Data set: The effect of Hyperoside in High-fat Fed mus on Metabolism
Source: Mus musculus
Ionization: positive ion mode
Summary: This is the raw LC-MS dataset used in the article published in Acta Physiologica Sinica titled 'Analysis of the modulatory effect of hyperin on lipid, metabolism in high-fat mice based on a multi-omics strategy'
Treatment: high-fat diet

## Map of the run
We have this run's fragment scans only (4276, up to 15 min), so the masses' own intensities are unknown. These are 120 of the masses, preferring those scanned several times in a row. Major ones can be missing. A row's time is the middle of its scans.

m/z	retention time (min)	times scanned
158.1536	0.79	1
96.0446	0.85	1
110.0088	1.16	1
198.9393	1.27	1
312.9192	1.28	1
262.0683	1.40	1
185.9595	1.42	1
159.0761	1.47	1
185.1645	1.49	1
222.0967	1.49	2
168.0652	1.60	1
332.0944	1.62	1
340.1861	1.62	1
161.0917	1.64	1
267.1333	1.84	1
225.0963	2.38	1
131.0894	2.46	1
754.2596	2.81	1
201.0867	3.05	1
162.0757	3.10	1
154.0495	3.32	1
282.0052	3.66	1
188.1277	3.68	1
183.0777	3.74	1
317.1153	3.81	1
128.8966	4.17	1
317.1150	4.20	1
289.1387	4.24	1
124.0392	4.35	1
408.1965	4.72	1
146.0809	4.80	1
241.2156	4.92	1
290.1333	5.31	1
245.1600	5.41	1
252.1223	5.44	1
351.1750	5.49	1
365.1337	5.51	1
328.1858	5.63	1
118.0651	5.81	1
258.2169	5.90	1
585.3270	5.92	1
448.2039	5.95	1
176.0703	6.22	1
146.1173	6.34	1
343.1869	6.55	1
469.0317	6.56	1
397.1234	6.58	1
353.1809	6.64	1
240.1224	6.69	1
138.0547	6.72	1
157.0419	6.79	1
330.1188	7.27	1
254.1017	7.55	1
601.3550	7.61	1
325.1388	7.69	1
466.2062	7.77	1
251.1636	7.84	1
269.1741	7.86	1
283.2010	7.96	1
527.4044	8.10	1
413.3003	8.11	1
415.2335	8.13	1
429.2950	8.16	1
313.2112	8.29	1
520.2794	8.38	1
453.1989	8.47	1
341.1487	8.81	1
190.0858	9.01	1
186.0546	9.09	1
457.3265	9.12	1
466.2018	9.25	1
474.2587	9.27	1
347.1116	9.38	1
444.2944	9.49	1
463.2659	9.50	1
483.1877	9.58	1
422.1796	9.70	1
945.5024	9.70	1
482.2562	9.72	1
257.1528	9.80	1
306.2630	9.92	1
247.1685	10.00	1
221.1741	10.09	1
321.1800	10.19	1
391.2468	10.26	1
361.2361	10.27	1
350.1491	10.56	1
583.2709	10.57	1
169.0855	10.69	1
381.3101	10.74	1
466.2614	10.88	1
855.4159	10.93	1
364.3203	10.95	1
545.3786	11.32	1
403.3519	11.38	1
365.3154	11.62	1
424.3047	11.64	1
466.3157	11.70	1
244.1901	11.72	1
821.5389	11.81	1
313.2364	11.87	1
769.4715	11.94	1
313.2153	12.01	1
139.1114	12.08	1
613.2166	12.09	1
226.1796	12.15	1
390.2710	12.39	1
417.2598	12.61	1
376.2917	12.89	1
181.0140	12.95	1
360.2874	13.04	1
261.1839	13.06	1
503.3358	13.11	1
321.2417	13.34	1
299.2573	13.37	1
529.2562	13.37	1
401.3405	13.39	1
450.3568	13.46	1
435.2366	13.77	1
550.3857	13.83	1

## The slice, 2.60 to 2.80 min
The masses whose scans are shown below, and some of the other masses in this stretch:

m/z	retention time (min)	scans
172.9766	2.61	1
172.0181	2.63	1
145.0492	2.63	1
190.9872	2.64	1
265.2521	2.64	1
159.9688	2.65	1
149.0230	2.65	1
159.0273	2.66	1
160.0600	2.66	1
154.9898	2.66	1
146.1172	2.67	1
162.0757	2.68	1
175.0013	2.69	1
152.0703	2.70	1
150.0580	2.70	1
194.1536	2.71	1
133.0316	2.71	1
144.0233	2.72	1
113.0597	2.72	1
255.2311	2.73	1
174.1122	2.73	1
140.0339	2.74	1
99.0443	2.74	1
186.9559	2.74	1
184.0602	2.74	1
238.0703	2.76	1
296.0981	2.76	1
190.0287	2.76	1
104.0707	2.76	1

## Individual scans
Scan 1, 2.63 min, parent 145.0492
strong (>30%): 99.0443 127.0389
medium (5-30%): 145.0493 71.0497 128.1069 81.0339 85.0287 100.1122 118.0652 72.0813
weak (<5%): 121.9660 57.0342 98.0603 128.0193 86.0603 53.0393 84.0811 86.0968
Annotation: Composition C6H9O4+; not identified further.
Peaks:
- m/z 71.0497 C4H7O+ (C2H2O3 lost)
- m/z 81.0339 C5H5O+ (CH2O2 + H2O lost)
- m/z 85.0287 C4H5O2+ (C2H4O2 lost)
- m/z 99.0443 C5H7O2+ (CH2O2 lost)
- m/z 127.0389 C6H7O3+ (H2O lost)
- m/z 145.0493 precursor

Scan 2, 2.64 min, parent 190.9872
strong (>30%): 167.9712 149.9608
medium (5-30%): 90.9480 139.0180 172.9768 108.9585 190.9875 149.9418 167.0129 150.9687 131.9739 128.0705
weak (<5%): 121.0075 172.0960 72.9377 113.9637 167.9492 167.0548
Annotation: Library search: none. Formula: undetermined. Mass differences fit H2O to 172.9768.

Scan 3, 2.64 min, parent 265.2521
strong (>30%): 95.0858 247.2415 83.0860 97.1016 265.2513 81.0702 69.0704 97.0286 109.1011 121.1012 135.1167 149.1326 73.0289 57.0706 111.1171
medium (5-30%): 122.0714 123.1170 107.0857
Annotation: Precursor ion composition C18H33O+; no structure assigned.
Peaks:
- m/z 57.0706 C4H9+
- m/z 69.0704 C5H9+ (C13H24O lost)
- m/z 81.0702 C6H9+ (C12H24O lost)
- m/z 83.0860 C6H11+ (C12H22O lost)
- m/z 95.0858 C7H11+ (C11H22O lost)
- m/z 97.1016 C7H13+ (C11H20O lost)
- m/z 107.0857 C8H11+ (C10H22O lost)
- m/z 109.1011 C8H13+ (C10H20O lost)
- m/z 111.1171 C8H15+ (C10H18O lost)
- m/z 121.1012 C9H13+ (C9H20O lost)
- m/z 123.1170 C9H15+ (C9H18O lost)
- m/z 135.1167 C10H15+ (C8H18O lost)
- m/z 149.1326 C11H17+ (C7H16O lost)
- m/z 247.2415 C18H31+ (H2O lost)
- m/z 265.2513 precursor

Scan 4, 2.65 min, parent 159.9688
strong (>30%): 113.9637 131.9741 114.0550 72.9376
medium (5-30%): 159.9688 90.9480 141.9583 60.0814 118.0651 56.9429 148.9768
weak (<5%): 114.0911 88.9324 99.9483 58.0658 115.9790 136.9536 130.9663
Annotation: Likely inorganic or metal-containing ion.

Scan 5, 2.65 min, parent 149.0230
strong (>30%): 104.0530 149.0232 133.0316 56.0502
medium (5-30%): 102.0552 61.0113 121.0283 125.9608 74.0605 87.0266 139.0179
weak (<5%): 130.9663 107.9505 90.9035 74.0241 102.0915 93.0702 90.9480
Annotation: Ion formula probably C8H5O3+. Some main peaks are unassigned, so the spectrum may be mixed.

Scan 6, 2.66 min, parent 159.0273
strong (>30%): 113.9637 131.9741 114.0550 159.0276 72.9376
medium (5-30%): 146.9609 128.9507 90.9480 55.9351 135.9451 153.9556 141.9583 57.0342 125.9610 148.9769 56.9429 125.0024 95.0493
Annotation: Likely inorganic or metal-containing ion.

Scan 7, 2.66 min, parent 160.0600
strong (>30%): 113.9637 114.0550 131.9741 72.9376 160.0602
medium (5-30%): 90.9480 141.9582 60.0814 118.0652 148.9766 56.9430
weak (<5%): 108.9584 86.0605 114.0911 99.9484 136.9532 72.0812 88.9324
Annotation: Composition C6H10NO4+; not identified further.

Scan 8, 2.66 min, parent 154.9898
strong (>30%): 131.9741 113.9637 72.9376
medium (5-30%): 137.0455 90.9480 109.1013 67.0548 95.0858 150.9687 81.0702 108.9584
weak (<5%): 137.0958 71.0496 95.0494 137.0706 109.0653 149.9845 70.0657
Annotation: Likely inorganic or metal-containing ion.

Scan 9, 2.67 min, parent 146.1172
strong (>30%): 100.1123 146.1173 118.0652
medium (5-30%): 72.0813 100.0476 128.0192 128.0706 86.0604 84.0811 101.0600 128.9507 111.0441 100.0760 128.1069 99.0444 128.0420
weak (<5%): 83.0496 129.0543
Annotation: Ion formula probably C7H16NO2+. This spectrum alone may not be enough to confirm it.
Peaks:
- m/z 72.0813 C4H10N+ (C3H6O2 lost)
- m/z 83.0496 C5H7O+
- m/z 84.0811 C5H10N+ (C2H6O2 lost)
- m/z 86.0604 C4H8NO+ (C3H8O lost)
- m/z 100.0760 C5H10NO+ (C2H6O lost)
- m/z 100.1123 C6H14N+ (CH2O2 lost)
- m/z 101.0600 C5H9O2+ (C2H7N lost)
- m/z 128.1069 C7H14NO+ (H2O lost)
- m/z 146.1173 precursor

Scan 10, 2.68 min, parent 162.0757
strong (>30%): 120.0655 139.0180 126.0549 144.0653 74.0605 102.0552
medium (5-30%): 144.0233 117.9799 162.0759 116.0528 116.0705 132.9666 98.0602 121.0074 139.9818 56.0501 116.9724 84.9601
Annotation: Ion C6H12NO4+, likely [M+H]+ of C6H11NO4; structure open. Class: Carboxylic acids and derivatives.
Peaks:
- m/z 56.0501 C3H6N+ (C3H6O4 lost)
- m/z 74.0605 C3H8NO+ (C3H4O3 lost)
- m/z 98.0602 C5H8NO+ (CH2O2 + H2O lost)
- m/z 102.0552 C4H8NO2+ (C2H4O2 lost)
- m/z 116.0705 C5H10NO2+ (CH2O2 lost)
- m/z 120.0655 C4H10NO3+ (C2H2O lost)
- m/z 126.0549 C6H8NO2+ (2 H2O lost)
- m/z 144.0653 C6H10NO3+ (H2O lost)
- m/z 162.0759 precursor
Possible structures for C6H11NO4 [M+H]+ (probability):
- N-acetyl-threonine, CC(=O)NC(C(=O)O)C(C)O (0.10)
- something else (0.90)

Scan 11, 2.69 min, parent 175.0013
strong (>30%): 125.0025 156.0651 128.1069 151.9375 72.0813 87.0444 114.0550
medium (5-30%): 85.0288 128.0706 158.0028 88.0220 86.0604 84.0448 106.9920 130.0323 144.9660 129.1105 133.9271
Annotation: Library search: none. Formula: undetermined.

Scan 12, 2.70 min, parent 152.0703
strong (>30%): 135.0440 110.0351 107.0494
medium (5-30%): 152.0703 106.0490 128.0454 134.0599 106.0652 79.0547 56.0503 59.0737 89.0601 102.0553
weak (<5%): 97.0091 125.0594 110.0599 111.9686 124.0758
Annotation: Composition C8H10NO2+; not identified further.
Peaks:
- m/z 56.0503 C3H6N+ (C5H4O2 lost)
- m/z 79.0547 C6H7+ (C2H3NO2 lost)
- m/z 102.0553 C4H8NO2+ (C4H2 lost)
- m/z 106.0652 C7H8N+ (CH2O2 lost)
- m/z 107.0494 C7H7O+ (CH3NO lost)
- m/z 125.0594 C7H9O2+ (HCN lost)
- m/z 134.0599 C8H8NO+ (H2O lost)
- m/z 135.0440 C8H7O2+ (NH3 lost)
- m/z 152.0703 precursor

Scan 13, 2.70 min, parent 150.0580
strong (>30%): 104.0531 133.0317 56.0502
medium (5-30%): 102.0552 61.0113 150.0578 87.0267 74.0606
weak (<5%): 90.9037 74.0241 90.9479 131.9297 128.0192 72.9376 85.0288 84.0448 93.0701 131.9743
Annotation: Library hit: Methionine; C5H11NO2S; [M+H]+; CSCCC(N)C(=O)O.
Peaks:
- m/z 56.0502 C3H6N+ (C2H6O2S lost)
- m/z 61.0113 C2H5S+ (C3H7NO2 lost)
- m/z 74.0241 C2H4NO2+ (C3H8S lost)
- m/z 74.0606 C3H8NO+ (C2H4OS lost)
- m/z 84.0448 C4H6NO+
- m/z 85.0288 C4H5O2+
- m/z 87.0267 C4H7S+ (CH5NO2 lost)
- m/z 102.0552 C4H8NO2+ (CH4S lost)
- m/z 104.0531 C4H10NS+ (CH2O2 lost)
- m/z 133.0317 C5H9O2S+ (NH3 lost)
- m/z 150.0578 precursor

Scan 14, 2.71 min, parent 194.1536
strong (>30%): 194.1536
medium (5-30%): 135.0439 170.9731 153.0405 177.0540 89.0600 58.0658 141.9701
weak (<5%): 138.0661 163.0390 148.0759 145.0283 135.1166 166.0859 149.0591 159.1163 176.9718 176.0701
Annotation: Ion formula probably C12H20NO+. This spectrum alone may not be enough to confirm it.

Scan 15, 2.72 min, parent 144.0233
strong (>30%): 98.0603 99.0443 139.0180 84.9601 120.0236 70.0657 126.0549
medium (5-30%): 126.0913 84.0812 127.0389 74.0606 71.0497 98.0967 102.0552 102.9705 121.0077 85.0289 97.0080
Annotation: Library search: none. Formula: undetermined. Low-mass fragments fit 99.0443 C5H7O2+, 85.0289 C4H5O2+.

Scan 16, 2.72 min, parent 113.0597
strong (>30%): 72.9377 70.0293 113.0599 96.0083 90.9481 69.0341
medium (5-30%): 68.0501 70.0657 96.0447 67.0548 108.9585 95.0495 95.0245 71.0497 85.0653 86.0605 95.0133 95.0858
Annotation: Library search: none. Formula: undetermined. Mass differences fit CH2O2 to 67.0548. Low-mass fragments fit 95.0495 C6H7O+.

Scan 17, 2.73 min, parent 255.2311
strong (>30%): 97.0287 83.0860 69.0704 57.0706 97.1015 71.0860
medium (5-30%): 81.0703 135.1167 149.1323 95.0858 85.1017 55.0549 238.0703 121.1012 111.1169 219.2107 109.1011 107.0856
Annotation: Composition C16H31O2+; not identified further.
Peaks:
- m/z 55.0549 C4H7+
- m/z 57.0706 C4H9+ (C12H22O2 lost)
- m/z 69.0704 C5H9+ (C11H22O2 lost)
- m/z 71.0860 C5H11+ (C11H20O2 lost)
- m/z 81.0703 C6H9+ (C10H22O2 lost)
- m/z 83.0860 C6H11+ (C10H20O2 lost)
- m/z 85.1017 C6H13+ (C10H18O2 lost)
- m/z 95.0858 C7H11+ (C9H20O2 lost)
- m/z 97.1015 C7H13+ (C9H18O2 lost)
- m/z 107.0856 C8H11+
- m/z 109.1011 C8H13+ (C8H18O2 lost)
- m/z 111.1169 C8H15+ (C8H16O2 lost)
- m/z 121.1012 C9H13+
- m/z 135.1167 C10H15+
- m/z 219.2107 C16H27+ (2 H2O lost)

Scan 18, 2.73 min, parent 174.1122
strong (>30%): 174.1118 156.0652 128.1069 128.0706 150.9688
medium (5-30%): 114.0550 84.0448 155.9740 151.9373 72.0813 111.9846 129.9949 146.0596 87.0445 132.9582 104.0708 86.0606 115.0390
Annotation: Ion C8H16NO3+, likely [M+H]+ of C8H15NO3; structure open.
Peaks:
- m/z 72.0813 C4H10N+ (C4H6O3 lost)
- m/z 84.0448 C4H6NO+ (C4H10O2 lost)
- m/z 86.0606 C4H8NO+ (C4H8O2 lost)
- m/z 87.0445 C4H7O2+ (C4H9NO lost)
- m/z 104.0708 C4H10NO2+ (C4H6O lost)
- m/z 114.0550 C5H8NO2+ (C3H8O lost)
- m/z 115.0390 C5H7O3+ (C3H9N lost)
- m/z 128.0706 C6H10NO2+ (C2H6O lost)
- m/z 128.1069 C7H14NO+ (CH2O2 lost)
- m/z 174.1118 precursor

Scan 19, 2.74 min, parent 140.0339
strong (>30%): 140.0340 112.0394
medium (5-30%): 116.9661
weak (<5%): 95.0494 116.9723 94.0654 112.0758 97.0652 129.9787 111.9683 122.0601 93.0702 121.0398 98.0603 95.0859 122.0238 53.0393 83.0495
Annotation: Ion C6H6NO3+, likely [M+H]+ of C6H5NO3; structure open.
Peaks:
- m/z 112.0394 C5H6NO2+ (CO lost)
- m/z 140.0340 precursor

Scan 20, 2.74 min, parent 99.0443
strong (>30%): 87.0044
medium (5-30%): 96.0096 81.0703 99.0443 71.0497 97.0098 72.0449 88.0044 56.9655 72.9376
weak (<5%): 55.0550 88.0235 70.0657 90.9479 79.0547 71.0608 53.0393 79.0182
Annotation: Ion formula probably C5H7O2+. Some main peaks are unassigned, so the spectrum may be mixed.

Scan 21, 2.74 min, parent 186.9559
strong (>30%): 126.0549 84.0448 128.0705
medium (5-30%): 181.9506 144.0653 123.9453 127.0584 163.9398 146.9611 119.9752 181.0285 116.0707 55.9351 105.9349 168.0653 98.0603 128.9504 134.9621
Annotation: Probably not a sample metabolite as such: iron adduct ion, FeC4H5NO4+.

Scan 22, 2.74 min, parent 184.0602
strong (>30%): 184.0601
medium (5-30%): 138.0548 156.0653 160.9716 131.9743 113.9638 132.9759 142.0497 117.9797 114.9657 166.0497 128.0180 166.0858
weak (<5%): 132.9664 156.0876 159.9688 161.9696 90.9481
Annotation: Ion formula probably C8H10NO4+.

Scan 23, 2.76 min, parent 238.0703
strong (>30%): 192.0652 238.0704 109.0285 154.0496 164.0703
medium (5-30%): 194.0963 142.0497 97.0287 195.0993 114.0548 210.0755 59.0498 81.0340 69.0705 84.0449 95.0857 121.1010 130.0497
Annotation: Composition C11H12NO5+; not identified further.
Peaks:
- m/z 59.0498 C3H7O+ (C8H5NO4 lost)
- m/z 69.0705 C5H9+ (C6H3NO5 lost)
- m/z 81.0340 C5H5O+ (C6H7NO4 lost)
- m/z 84.0449 C4H6NO+ (C7H6O4 lost)
- m/z 97.0287 C5H5O2+ (C6H7NO3 lost)
- m/z 109.0285 C6H5O2+ (C5H7NO3 lost)
- m/z 114.0548 C5H8NO2+ (C6H4O3 lost)
- m/z 130.0497 C5H8NO3+ (C6H4O2 lost)
- m/z 142.0497 C6H8NO3+ (C5H4O2 lost)
- m/z 154.0496 C7H8NO3+ (C4H4O2 lost)
- m/z 164.0703 C9H10NO2+ (C2H2O3 lost)
- m/z 192.0652 C10H10NO3+ (CH2O2 lost)
- m/z 210.0755 C10H12NO4+ (CO lost)
- m/z 238.0704 precursor

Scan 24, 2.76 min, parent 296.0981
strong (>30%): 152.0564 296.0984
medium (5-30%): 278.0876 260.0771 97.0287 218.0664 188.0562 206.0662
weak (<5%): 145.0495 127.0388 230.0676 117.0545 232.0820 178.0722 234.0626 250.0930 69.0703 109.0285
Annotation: Ion C11H14N5O5+, likely [M+H]+ of C11H13N5O5; structure open.
Peaks:
- m/z 97.0287 C5H5O2+ (C6H9N5O3 lost)
- m/z 152.0564 C5H6N5O+ (C6H8O4 lost)
- m/z 218.0664 C9H8N5O2+ (C2H6O3 lost)
- m/z 260.0771 C11H10N5O3+ (2 H2O lost)
- m/z 278.0876 C11H12N5O4+ (H2O lost)
- m/z 296.0984 precursor

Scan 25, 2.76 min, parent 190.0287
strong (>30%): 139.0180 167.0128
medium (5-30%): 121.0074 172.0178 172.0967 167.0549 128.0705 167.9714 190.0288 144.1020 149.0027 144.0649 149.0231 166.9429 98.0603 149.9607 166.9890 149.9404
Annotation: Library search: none. Formula: undetermined. Mass differences fit H2O to 172.0178. Low-mass fragments fit 98.0603 C5H8NO+.

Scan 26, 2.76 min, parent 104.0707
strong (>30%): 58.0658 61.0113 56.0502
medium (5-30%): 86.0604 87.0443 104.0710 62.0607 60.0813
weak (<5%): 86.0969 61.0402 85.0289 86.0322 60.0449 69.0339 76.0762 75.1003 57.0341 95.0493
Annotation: Ion C4H10NO2+, likely [M+H]+ of C4H9NO2; structure open.
Peaks:
- m/z 56.0502 C3H6N+ (CH4O2 lost)
- m/z 58.0658 C3H8N+ (CH2O2 lost)
- m/z 60.0813 C3H10N+ (CO2 lost)
- m/z 62.0607 C2H8NO+ (C2H2O lost)
- m/z 86.0604 C4H8NO+ (H2O lost)
- m/z 87.0443 C4H7O2+ (NH3 lost)
- m/z 104.0710 precursor
Possible structures for C4H9NO2 [M+H]+ (probability):
- 2-aminobutyric acid, CCC(N)C(=O)O (0.10)
- N-Ethylglycine, CCNCC(=O)O (0.03)
- Dimethylglycine, CN(C)CC(=O)O (0.03)
- something else (0.84)

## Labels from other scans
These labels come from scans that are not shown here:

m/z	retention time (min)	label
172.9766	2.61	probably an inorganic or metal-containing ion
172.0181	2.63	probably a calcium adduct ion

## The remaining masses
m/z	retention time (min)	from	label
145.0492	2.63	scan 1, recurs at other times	C6H9O4+ (perhaps background, or a peak's tail)
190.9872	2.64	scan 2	unassigned
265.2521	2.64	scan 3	C18H33O+
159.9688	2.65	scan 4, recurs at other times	probably an inorganic or metal-containing ion (perhaps background, or a peak's tail)
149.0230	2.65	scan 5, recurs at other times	tentatively C8H5O3+ (the spectrum may be mixed) (perhaps background, or a peak's tail)
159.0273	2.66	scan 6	probably an inorganic or metal-containing ion
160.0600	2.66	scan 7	probably C6H10NO4+
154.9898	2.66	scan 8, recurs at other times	probably an inorganic or metal-containing ion (perhaps background, or a peak's tail)
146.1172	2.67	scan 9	tentatively C7H16NO2+
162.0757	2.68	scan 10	probably C6H11NO4 [M+H]+
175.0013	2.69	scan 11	unassigned
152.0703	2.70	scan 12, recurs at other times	C8H10NO2+ (perhaps background, or a peak's tail)
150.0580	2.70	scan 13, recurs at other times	putatively Methionine, C5H11NO2S [M+H]+ (perhaps background, or a peak's tail)
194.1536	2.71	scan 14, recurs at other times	tentatively C12H20NO+ (perhaps background, or a peak's tail)
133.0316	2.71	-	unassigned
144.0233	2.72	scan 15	unassigned
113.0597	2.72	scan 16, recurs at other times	unassigned (perhaps background, or a peak's tail)
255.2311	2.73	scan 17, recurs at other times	C16H31O2+ (perhaps background, or a peak's tail)
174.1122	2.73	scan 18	probably C8H15NO3 [M+H]+
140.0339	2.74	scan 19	probably C6H5NO3 [M+H]+
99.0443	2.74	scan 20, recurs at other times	tentatively C5H7O2+ (the spectrum may be mixed) (perhaps background, or a peak's tail)
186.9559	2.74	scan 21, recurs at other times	probably an iron adduct ion (perhaps background, or a peak's tail)
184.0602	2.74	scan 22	tentatively C8H10NO4+
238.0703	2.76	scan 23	C11H12NO5+
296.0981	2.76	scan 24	probably C11H13N5O5 [M+H]+
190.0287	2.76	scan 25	unassigned
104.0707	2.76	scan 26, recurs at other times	probably C4H9NO2 [M+H]+ (perhaps background, or a peak's tail)